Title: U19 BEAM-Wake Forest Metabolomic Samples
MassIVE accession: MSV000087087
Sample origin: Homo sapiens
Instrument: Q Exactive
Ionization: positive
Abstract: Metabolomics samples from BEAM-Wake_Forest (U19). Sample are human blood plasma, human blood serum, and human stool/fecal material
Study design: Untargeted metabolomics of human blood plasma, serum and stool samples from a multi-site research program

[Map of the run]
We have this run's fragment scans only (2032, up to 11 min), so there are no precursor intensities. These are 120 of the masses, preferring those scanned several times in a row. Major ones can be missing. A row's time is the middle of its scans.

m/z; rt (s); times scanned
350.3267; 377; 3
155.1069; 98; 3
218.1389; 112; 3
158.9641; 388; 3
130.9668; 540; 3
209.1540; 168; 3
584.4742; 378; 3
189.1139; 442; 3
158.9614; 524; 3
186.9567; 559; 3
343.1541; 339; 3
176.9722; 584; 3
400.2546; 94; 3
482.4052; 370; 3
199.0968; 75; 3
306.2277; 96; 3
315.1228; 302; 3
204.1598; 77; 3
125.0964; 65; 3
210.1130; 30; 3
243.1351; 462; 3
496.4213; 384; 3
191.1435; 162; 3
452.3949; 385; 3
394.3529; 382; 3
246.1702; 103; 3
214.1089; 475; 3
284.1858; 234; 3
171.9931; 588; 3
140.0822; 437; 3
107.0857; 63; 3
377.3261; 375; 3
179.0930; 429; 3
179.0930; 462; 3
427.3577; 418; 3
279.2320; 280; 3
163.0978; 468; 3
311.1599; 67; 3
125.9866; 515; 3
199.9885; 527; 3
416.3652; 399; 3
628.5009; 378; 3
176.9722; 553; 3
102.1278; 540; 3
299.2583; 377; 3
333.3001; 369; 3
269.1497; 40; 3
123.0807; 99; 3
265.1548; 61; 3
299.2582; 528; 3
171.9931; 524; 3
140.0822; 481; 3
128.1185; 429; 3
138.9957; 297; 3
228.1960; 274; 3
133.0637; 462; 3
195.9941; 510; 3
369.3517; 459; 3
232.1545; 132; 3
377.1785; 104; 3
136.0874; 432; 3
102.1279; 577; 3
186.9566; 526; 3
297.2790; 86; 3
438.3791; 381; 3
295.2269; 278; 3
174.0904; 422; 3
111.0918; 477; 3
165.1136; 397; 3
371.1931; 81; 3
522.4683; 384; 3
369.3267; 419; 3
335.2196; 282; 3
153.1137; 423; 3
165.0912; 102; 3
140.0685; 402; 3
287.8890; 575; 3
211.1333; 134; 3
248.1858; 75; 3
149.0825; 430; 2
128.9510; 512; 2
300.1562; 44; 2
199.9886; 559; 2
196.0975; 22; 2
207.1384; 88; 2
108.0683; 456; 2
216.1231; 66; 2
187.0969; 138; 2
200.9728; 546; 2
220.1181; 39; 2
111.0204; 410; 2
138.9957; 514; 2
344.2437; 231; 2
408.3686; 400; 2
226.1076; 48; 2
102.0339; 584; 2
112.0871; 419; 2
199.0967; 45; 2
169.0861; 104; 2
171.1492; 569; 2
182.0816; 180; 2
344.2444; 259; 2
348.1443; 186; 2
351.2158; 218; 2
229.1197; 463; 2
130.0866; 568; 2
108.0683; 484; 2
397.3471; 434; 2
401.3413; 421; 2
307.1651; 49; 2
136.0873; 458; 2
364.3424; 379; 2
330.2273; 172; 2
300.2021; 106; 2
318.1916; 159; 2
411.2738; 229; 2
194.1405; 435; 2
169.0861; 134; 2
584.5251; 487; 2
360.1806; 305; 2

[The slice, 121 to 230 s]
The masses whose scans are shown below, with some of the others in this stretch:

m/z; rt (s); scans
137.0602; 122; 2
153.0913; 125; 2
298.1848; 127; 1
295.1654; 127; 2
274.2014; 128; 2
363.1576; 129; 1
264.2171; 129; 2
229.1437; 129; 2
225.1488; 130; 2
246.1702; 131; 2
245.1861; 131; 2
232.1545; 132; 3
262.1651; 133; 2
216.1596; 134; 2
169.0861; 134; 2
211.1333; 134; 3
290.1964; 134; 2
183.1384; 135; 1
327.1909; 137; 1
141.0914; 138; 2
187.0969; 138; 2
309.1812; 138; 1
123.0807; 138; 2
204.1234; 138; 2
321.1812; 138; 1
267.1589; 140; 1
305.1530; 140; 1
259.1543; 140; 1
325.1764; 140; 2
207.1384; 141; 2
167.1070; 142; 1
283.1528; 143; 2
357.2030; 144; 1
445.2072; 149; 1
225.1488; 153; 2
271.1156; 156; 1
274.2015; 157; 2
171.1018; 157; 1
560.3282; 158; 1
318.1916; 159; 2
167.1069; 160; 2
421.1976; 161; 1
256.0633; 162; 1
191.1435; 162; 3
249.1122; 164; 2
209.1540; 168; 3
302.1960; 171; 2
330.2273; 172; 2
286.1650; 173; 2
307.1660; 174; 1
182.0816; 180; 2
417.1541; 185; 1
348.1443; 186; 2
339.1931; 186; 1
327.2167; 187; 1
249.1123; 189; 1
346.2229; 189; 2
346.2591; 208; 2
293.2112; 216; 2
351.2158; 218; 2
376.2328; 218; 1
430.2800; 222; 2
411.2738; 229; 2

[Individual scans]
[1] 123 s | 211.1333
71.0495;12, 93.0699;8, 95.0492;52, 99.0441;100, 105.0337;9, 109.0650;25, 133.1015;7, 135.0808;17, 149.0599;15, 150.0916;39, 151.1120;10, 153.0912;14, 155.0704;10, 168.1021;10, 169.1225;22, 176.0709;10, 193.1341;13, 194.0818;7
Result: Likely formula C12H18O3 ([M+H]+, ion C12H19O3+). Estimated probability 0.88.
Peak formulas, by exact mass: 169.1225 = C10H17O2+; 155.0704 = C8H11O3+; 153.0912 = C9H13O2+; 151.1120 = C10H15O+; 149.0599 = C9H9O2+; 135.0808 = C9H11O+; 133.1015 = C10H13+; 109.0650 = C7H9O+; 105.0337 = C7H5O+; 99.0441 = C5H7O2+; 95.0492 = C6H7O+; 93.0699 = C7H9+; 71.0495 = C4H7O+

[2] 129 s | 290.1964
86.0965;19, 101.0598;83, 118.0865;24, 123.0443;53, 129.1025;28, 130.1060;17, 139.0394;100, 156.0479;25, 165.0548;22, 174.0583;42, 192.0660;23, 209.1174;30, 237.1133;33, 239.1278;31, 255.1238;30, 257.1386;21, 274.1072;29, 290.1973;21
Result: Tentative composition C14H28NO5+. This scan alone may not settle the call. Estimated probability 0.72.
Peak formulas, by exact mass: 290.1973 = C14H28NO5+ (precursor); 209.1174 = C12H17O3+; 139.0394 = C7H7O3+; 123.0443 = C7H7O2+; 118.0865 = C5H12NO2+; 101.0598 = C5H9O2+; 86.0965 = C5H12N+

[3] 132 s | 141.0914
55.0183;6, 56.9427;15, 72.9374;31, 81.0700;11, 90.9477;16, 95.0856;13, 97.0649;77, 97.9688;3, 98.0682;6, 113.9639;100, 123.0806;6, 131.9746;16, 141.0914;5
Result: Ion formula C8H13O2+; adduct and structure open. Much of the strong signal is not assigned to this ion.

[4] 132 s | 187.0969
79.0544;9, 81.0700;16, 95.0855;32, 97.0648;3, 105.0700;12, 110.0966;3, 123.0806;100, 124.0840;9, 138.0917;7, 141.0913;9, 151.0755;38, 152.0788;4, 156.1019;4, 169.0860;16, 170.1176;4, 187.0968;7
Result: Ion formula C9H15O4+; adduct and structure open. Estimated probability 1.00.
Peak formulas, by exact mass: 187.0968 = C9H15O4+ (precursor); 169.0860 = C9H13O3+; 151.0755 = C9H11O2+; 141.0913 = C8H13O2+; 123.0806 = C8H11O+; 105.0700 = C8H9+; 95.0855 = C7H11+; 81.0700 = C6H9+; 79.0544 = C6H7+

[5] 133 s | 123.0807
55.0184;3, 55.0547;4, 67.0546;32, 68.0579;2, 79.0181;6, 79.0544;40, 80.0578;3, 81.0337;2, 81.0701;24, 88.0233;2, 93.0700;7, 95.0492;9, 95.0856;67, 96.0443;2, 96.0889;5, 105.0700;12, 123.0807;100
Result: Ion formula C8H11O+; adduct and structure open. Estimated probability 1.00.
Peak formulas, by exact mass: 123.0807 = C8H11O+ (precursor); 105.0700 = C8H9+; 95.0856 = C7H11+; 95.0492 = C6H7O+; 93.0700 = C7H9+; 81.0701 = C6H9+; 79.0544 = C6H7+; 79.0181 = C5H3O+; 67.0546 = C5H7+; 55.0547 = C4H7+; 55.0184 = C3H3O+

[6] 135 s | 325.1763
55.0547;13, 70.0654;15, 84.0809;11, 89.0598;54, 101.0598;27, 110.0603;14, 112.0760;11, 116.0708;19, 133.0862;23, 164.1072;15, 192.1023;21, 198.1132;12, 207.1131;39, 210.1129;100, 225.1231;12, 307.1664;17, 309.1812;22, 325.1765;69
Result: Tentative composition C16H25N2O5+. This ion alone may not settle the call. Estimated probability 0.85.
Peak formulas, by exact mass: 325.1765 = C16H25N2O5+ (precursor); 307.1664 = C16H23N2O4+; 225.1231 = C11H17N2O3+; 210.1129 = C11H16NO3+; 207.1131 = C11H15N2O2+; 198.1132 = C10H16NO3+; 192.1023 = C11H14NO2+; 164.1072 = C10H14NO+; 133.0862 = C6H13O3+; 116.0708 = C5H10NO2+; 112.0760 = C6H10NO+; 110.0603 = C6H8NO+; 101.0598 = C5H9O2+; 89.0598 = C4H9O2+; 84.0809 = C5H10N+; 70.0654 = C4H8N+; 55.0547 = C4H7+

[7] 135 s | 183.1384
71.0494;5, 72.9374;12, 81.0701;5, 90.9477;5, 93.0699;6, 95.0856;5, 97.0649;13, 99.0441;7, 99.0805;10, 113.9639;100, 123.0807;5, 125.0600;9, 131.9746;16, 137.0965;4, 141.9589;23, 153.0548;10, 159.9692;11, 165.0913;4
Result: Ion formula C11H19O2+; adduct and structure open. This scan alone may not settle the call. Much of the strong signal is not assigned to this ion.

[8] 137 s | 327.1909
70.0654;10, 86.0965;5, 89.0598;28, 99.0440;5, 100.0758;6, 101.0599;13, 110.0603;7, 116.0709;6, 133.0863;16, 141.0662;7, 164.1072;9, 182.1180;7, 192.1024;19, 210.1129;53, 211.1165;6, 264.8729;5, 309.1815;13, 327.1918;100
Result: Likely formula C16H26N2O5 ([M+H]+, ion C16H27N2O5+). Estimated probability 0.70.
Peak formulas, by exact mass: 327.1918 = C16H27N2O5+ (precursor); 309.1815 = C16H25N2O4+; 210.1129 = C11H16NO3+; 192.1024 = C11H14NO2+; 182.1180 = C10H16NO2+; 164.1072 = C10H14NO+; 141.0662 = C6H9N2O2+; 133.0863 = C6H13O3+; 116.0709 = C5H10NO2+; 110.0603 = C6H8NO+; 101.0599 = C5H9O2+; 100.0758 = C5H10NO+; 99.0440 = C5H7O2+; 89.0598 = C4H9O2+; 86.0965 = C5H12N+; 70.0654 = C4H8N+

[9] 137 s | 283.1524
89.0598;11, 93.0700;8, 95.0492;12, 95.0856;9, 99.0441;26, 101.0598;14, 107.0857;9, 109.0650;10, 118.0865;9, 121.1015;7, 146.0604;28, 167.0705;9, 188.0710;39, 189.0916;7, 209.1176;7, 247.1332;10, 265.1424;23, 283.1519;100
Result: Likely formula C13H24O5 ([M+Na]+, ion C13H24NaO5+). This scan alone may not settle the call. Estimated probability 0.70.
Peak formulas, by exact mass: 283.1519 = C13H24NaO5+ (precursor); 265.1424 = C13H22NaO4+; 209.1176 = C12H17O3+; 121.1015 = C9H13+; 109.0650 = C7H9O+; 107.0857 = C8H11+; 101.0598 = C5H9O2+; 99.0441 = C5H7O2+; 95.0856 = C7H11+; 95.0492 = C6H7O+; 93.0700 = C7H9+; 89.0598 = C4H9O2+

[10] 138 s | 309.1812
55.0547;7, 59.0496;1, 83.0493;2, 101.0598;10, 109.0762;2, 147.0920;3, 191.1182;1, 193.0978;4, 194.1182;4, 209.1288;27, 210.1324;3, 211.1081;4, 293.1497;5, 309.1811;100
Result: Appears at about the same time as scan 8, and together they fit one molecule, C16H26N2O5, as [M+H]+ there and [M+H-H2O]+ here. So this ion is probably C16H25N2O4+.
Peak formulas, by exact mass: 309.1811 = C16H25N2O4+ (precursor); 293.1497 = C15H21N2O4+; 211.1081 = C10H15N2O3+; 209.1288 = C11H17N2O2+; 194.1182 = C11H16NO2+; 193.0978 = C10H13N2O2+; 147.0920 = C9H11N2+; 109.0762 = C6H9N2+; 101.0598 = C5H9O2+; 83.0493 = C5H7O+; 59.0496 = C3H7O+; 55.0547 = C4H7+

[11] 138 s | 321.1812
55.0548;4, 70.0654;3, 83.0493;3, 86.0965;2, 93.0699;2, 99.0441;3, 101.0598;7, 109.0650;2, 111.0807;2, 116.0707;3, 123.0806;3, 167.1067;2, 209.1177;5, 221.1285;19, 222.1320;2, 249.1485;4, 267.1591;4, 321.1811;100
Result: Tentative composition C17H25N2O4+. The call may need more than this one scan. Estimated probability 0.63.
Peak formulas, by exact mass: 321.1811 = C17H25N2O4+ (precursor); 267.1591 = C15H23O4+; 249.1485 = C15H21O3+; 221.1285 = C12H17N2O2+; 209.1177 = C12H17O3+; 167.1067 = C10H15O2+; 123.0806 = C8H11O+; 116.0707 = C5H10NO2+; 111.0807 = C7H11O+; 109.0650 = C7H9O+; 101.0598 = C5H9O2+; 99.0441 = C5H7O2+; 93.0699 = C7H9+; 86.0965 = C5H12N+; 83.0493 = C5H7O+; 70.0654 = C4H8N+; 55.0548 = C4H7+

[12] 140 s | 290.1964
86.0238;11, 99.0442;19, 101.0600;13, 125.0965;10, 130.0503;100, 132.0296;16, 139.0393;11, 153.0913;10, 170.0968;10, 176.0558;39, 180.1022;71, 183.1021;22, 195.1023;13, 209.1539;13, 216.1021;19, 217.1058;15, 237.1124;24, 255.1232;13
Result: Tentative composition C14H28NO5+. This scan alone may not settle the call. Estimated probability 0.79.
Peak formulas, by exact mass: 209.1539 = C13H21O2+; 195.1023 = C11H15O3+; 176.0558 = C6H10NO5+; 153.0913 = C9H13O2+; 139.0393 = C7H7O3+; 132.0296 = C4H6NO4+; 130.0503 = C5H8NO3+; 125.0965 = C8H13O+; 101.0600 = C5H9O2+; 99.0442 = C5H7O2+; 86.0238 = C3H4NO2+

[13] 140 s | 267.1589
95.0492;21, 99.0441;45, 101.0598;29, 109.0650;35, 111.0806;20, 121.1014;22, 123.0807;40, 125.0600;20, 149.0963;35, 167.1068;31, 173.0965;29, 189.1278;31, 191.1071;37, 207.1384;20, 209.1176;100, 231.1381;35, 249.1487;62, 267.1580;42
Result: Likely formula C15H22O4 ([M+H]+, ion C15H23O4+). Estimated probability 0.81.
Peak formulas, by exact mass: 267.1580 = C15H23O4+ (precursor); 249.1487 = C15H21O3+; 231.1381 = C15H19O2+; 209.1176 = C12H17O3+; 207.1384 = C13H19O2+; 191.1071 = C12H15O2+; 189.1278 = C13H17O+; 173.0965 = C12H13O+; 167.1068 = C10H15O2+; 149.0963 = C10H13O+; 125.0600 = C7H9O2+; 123.0807 = C8H11O+; 121.1014 = C9H13+; 111.0806 = C7H11O+; 109.0650 = C7H9O+; 101.0598 = C5H9O2+; 99.0441 = C5H7O2+; 95.0492 = C6H7O+

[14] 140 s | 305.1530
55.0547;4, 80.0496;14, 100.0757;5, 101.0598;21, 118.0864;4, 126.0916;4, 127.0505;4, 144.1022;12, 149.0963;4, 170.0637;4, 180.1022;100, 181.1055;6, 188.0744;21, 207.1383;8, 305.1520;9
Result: Likely formula C13H24N2O4S ([M+H]+, ion C13H25N2O4S+). This scan alone may not settle the call. Estimated probability 0.75.
Peak formulas, by exact mass: 305.1520 = C13H25N2O4S+ (precursor); 207.1383 = C13H19O2+; 188.0744 = C8H14NO2S+; 180.1022 = C10H14NO2+; 144.1022 = C7H14NO2+; 127.0505 = C5H7N2O2+; 101.0598 = C5H9O2+; 100.0757 = C5H10NO+; 80.0496 = C5H6N+

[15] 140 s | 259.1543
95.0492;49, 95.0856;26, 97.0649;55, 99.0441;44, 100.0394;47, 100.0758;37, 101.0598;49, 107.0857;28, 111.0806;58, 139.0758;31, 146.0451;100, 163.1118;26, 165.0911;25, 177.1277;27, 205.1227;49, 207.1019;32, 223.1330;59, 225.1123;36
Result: Ion formula C13H23O5+; adduct and structure open. Estimated probability 0.99.
Peak formulas, by exact mass: 225.1123 = C12H17O4+; 223.1330 = C13H19O3+; 207.1019 = C12H15O3+; 205.1227 = C13H17O2+; 177.1277 = C12H17O+; 165.0911 = C10H13O2+; 163.1118 = C11H15O+; 139.0758 = C8H11O2+; 111.0806 = C7H11O+; 107.0857 = C8H11+; 101.0598 = C5H9O2+; 99.0441 = C5H7O2+; 97.0649 = C6H9O+; 95.0856 = C7H11+; 95.0492 = C6H7O+

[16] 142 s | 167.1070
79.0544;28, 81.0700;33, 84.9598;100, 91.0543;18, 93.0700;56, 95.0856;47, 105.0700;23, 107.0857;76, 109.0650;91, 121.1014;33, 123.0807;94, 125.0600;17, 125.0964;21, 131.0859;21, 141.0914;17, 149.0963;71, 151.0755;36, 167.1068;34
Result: Precursor loses H2O to 149.0963, C2H2O to 125.0964, CH2O2 to 121.1014, C2H4O2 to 107.0857. Fragments with one fitting formula: 149.0963 C10H13O+, 141.0914 C8H13O2+, 125.0964 C8H13O+, 125.0600 C7H9O2+, 123.0807 C8H11O+, 121.1014 C9H13+, 109.0650 C7H9O+, 107.0857 C8H11+, 105.0700 C8H9+, 95.0856 C7H11+, 93.0700 C7H9+, 91.0543 C7H7+, 81.0700 C6H9+, 79.0544 C6H7+. Possible markers: 91.0543 (benzyl or tropylium). No confident formula. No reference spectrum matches.

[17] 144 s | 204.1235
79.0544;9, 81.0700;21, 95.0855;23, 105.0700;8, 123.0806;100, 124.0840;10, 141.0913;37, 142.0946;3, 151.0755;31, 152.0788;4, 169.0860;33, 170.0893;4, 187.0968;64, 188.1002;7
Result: Likely formula C9H14O4 ([M+NH4]+, ion C9H18NO4+). Estimated probability 0.98.
Peak formulas, by exact mass: 187.0968 = C9H15O4+; 169.0860 = C9H13O3+; 151.0755 = C9H11O2+; 141.0913 = C8H13O2+; 123.0806 = C8H11O+; 105.0700 = C8H9+; 95.0855 = C7H11+; 81.0700 = C6H9+; 79.0544 = C6H7+

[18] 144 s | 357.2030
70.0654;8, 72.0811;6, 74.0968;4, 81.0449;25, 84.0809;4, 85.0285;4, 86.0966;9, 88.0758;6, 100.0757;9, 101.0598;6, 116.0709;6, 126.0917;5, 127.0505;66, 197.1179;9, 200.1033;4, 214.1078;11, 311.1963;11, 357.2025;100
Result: Tentative composition C17H29N2O6+. Estimated probability 0.87.
Peak formulas, by exact mass: 357.2025 = C17H29N2O6+ (precursor); 311.1963 = C16H27N2O4+; 214.1078 = C10H16NO4+; 197.1179 = C11H17O3+; 127.0505 = C5H7N2O2+; 126.0917 = C7H12NO+; 116.0709 = C5H10NO2+; 101.0598 = C5H9O2+; 100.0757 = C5H10NO+; 88.0758 = C4H10NO+; 86.0966 = C5H12N+; 85.0285 = C4H5O2+; 84.0809 = C5H10N+; 81.0449 = C4H5N2+; 74.0968 = C4H12N+; 72.0811 = C4H10N+; 70.0654 = C4H8N+

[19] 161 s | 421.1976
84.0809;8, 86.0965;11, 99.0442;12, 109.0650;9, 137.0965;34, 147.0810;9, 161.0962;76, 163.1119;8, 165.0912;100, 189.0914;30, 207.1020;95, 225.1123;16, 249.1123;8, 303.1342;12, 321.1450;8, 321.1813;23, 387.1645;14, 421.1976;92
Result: Tentative composition C21H29N2O7+. Estimated probability 0.61.
Peak formulas, by exact mass: 421.1976 = C21H29N2O7+ (precursor); 321.1813 = C17H25N2O4+; 321.1450 = C16H21N2O5+; 303.1342 = C16H19N2O4+; 249.1123 = C14H17O4+; 225.1123 = C12H17O4+; 207.1020 = C12H15O3+; 189.0914 = C12H13O2+; 165.0912 = C10H13O2+; 163.1119 = C11H15O+; 161.0962 = C11H13O+; 147.0810 = C10H11O+; 137.0965 = C9H13O+; 109.0650 = C7H9O+; 99.0442 = C5H7O2+; 86.0965 = C5H12N+; 84.0809 = C5H10N+

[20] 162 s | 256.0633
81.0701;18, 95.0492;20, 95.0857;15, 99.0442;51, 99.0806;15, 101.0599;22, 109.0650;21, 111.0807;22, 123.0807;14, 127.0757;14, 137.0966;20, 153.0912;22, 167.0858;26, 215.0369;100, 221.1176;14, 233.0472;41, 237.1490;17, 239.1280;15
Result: Fragments with one fitting formula: 153.0912 C9H13O2+, 137.0966 C9H13O+, 127.0757 C7H11O2+, 123.0807 C8H11O+, 111.0807 C7H11O+, 109.0650 C7H9O+, 101.0599 C5H9O2+, 99.0806 C6H11O+, 99.0442 C5H7O2+, 95.0857 C7H11+, 95.0492 C6H7O+, 81.0701 C6H9+. No confident formula. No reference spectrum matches.

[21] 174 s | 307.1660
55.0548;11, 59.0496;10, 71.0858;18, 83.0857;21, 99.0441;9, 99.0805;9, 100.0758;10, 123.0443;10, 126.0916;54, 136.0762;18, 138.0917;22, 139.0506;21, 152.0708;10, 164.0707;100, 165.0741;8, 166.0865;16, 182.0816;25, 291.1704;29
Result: Tentative composition C16H23N2O4+. Estimated probability 0.51.
Peak formulas, by exact mass: 182.0816 = C9H12NO3+; 166.0865 = C9H12NO2+; 164.0707 = C9H10NO2+; 152.0708 = C8H10NO2+; 139.0506 = C6H7N2O2+; 138.0917 = C8H12NO+; 136.0762 = C8H10NO+; 126.0916 = C7H12NO+; 123.0443 = C7H7O2+; 100.0758 = C5H10NO+; 99.0805 = C6H11O+; 99.0441 = C5H7O2+; 83.0857 = C6H11+; 71.0858 = C5H11+; 59.0496 = C3H7O+; 55.0548 = C4H7+

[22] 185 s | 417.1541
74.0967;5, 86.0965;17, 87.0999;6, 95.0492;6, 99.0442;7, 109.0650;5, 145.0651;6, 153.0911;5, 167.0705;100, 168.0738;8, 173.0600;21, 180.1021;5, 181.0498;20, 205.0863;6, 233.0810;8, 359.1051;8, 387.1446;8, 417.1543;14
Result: Fragments with one fitting formula: 109.0650 C7H9O+, 99.0442 C5H7O2+, 95.0492 C6H7O+, 86.0965 C5H12N+, 74.0967 C4H12N+. Possible markers: 86.0965 (leucine or isoleucine immonium). No confident formula. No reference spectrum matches.

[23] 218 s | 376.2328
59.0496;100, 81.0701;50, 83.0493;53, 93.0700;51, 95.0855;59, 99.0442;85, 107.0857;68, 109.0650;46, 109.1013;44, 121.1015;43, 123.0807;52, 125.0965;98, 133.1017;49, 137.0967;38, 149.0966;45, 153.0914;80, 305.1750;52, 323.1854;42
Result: Likely formula C18H30O7 ([M+NH4]+, ion C18H34NO7+). This scan alone may not settle the call. Estimated probability 0.78.
Peak formulas, by exact mass: 323.1854 = C18H27O5+; 305.1750 = C18H25O4+; 153.0914 = C9H13O2+; 149.0966 = C10H13O+; 137.0967 = C9H13O+; 133.1017 = C10H13+; 125.0965 = C8H13O+; 123.0807 = C8H11O+; 121.1015 = C9H13+; 109.1013 = C8H13+; 109.0650 = C7H9O+; 107.0857 = C8H11+; 99.0442 = C5H7O2+; 95.0855 = C7H11+; 93.0700 = C7H9+; 83.0493 = C5H7O+; 81.0701 = C6H9+; 59.0496 = C3H7O+

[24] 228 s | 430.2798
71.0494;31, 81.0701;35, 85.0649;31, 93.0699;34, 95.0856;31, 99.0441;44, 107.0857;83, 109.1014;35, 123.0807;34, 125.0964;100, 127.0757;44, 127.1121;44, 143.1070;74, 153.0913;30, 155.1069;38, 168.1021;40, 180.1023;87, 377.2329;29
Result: Ion formula C22H40NO7+; adduct and structure open. Estimated probability 0.99.
Peak formulas, by exact mass: 377.2329 = C22H33O5+; 180.1023 = C10H14NO2+; 168.1021 = C9H14NO2+; 155.1069 = C9H15O2+; 153.0913 = C9H13O2+; 143.1070 = C8H15O2+; 127.1121 = C8H15O+; 127.0757 = C7H11O2+; 125.0964 = C8H13O+; 123.0807 = C8H11O+; 109.1014 = C8H13+; 107.0857 = C8H11+; 99.0441 = C5H7O2+; 95.0856 = C7H11+; 93.0699 = C7H9+; 85.0649 = C5H9O+; 81.0701 = C6H9+; 71.0494 = C4H7O+

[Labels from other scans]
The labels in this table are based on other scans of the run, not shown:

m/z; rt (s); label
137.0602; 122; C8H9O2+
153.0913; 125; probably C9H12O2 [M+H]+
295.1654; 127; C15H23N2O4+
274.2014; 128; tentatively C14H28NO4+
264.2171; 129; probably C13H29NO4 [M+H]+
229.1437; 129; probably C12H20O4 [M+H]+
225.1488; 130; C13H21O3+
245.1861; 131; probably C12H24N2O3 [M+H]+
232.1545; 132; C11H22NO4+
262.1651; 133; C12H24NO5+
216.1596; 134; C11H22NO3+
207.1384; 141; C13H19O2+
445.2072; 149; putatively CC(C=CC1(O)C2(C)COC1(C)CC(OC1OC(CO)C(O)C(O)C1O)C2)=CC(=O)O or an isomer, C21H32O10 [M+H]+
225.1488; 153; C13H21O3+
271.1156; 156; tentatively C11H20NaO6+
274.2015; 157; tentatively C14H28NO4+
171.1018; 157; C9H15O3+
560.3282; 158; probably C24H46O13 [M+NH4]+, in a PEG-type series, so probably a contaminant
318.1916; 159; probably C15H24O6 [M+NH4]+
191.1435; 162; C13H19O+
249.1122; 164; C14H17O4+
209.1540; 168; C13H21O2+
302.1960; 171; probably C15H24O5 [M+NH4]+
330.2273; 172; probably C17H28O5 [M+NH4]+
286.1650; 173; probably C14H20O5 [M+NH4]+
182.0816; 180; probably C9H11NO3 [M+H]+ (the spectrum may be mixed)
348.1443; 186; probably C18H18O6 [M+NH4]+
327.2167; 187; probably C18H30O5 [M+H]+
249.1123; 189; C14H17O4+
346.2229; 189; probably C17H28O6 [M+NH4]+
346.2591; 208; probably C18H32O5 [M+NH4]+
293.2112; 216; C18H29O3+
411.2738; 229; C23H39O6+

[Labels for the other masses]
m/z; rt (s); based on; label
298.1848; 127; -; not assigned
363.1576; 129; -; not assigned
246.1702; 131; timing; probably [M+NH4]+ of the molecule that gives 229.1437 (C12H20O4)
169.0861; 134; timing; probably [M+H-H2O]+ of the molecule that gives 204.1234 (C9H14O4)
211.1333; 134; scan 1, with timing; probably [M+H-H2O]+ of the molecule that gives 229.1437 (C12H20O4)
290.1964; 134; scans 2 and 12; tentatively C14H28NO5+
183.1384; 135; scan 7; probably C11H19O2+ (the spectrum may be mixed)
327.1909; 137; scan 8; probably C16H26N2O5 [M+H]+
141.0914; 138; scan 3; probably C8H13O2+ (the spectrum may be mixed)
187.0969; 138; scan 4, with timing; probably [M+H]+ of the molecule that gives 204.1234 (C9H14O4)
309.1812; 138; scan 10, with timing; probably [M+H-H2O]+ of the molecule that gives 327.1909 (C16H26N2O5)
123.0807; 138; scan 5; C8H11O+
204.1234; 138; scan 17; probably C9H14O4 [M+NH4]+
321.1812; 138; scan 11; tentatively C17H25N2O4+
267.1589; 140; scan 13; probably C15H22O4 [M+H]+
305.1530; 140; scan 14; probably C13H24N2O4S [M+H]+
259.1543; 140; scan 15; C13H23O5+
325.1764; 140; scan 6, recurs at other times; tentatively C16H25N2O5+ (perhaps background, or a peak's tail)
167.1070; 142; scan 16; not assigned
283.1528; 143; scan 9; probably C13H24O5 [M+Na]+
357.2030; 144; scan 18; tentatively C17H29N2O6+
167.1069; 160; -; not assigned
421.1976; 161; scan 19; tentatively C21H29N2O7+
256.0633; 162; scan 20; not assigned
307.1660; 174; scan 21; tentatively C16H23N2O4+
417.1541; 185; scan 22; not assigned
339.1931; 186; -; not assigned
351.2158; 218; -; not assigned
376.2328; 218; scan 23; probably C18H30O7 [M+NH4]+
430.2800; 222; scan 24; C22H40NO7+

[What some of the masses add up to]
- At 129 s, 3 masses probably come from one molecule, C12H20O4: 229.1437 [M+H]+, 246.1702 [M+NH4]+ and 211.1333 [M+H-H2O]+.
- At 137 s, 2 masses probably come from one molecule, C16H26N2O5: 327.1909 [M+H]+ and 309.1812 [M+H-H2O]+.
- At 138 s, 3 masses probably come from one molecule, C9H14O4: 204.1234 [M+NH4]+, 187.0969 [M+H]+ and 169.0861 [M+H-H2O]+.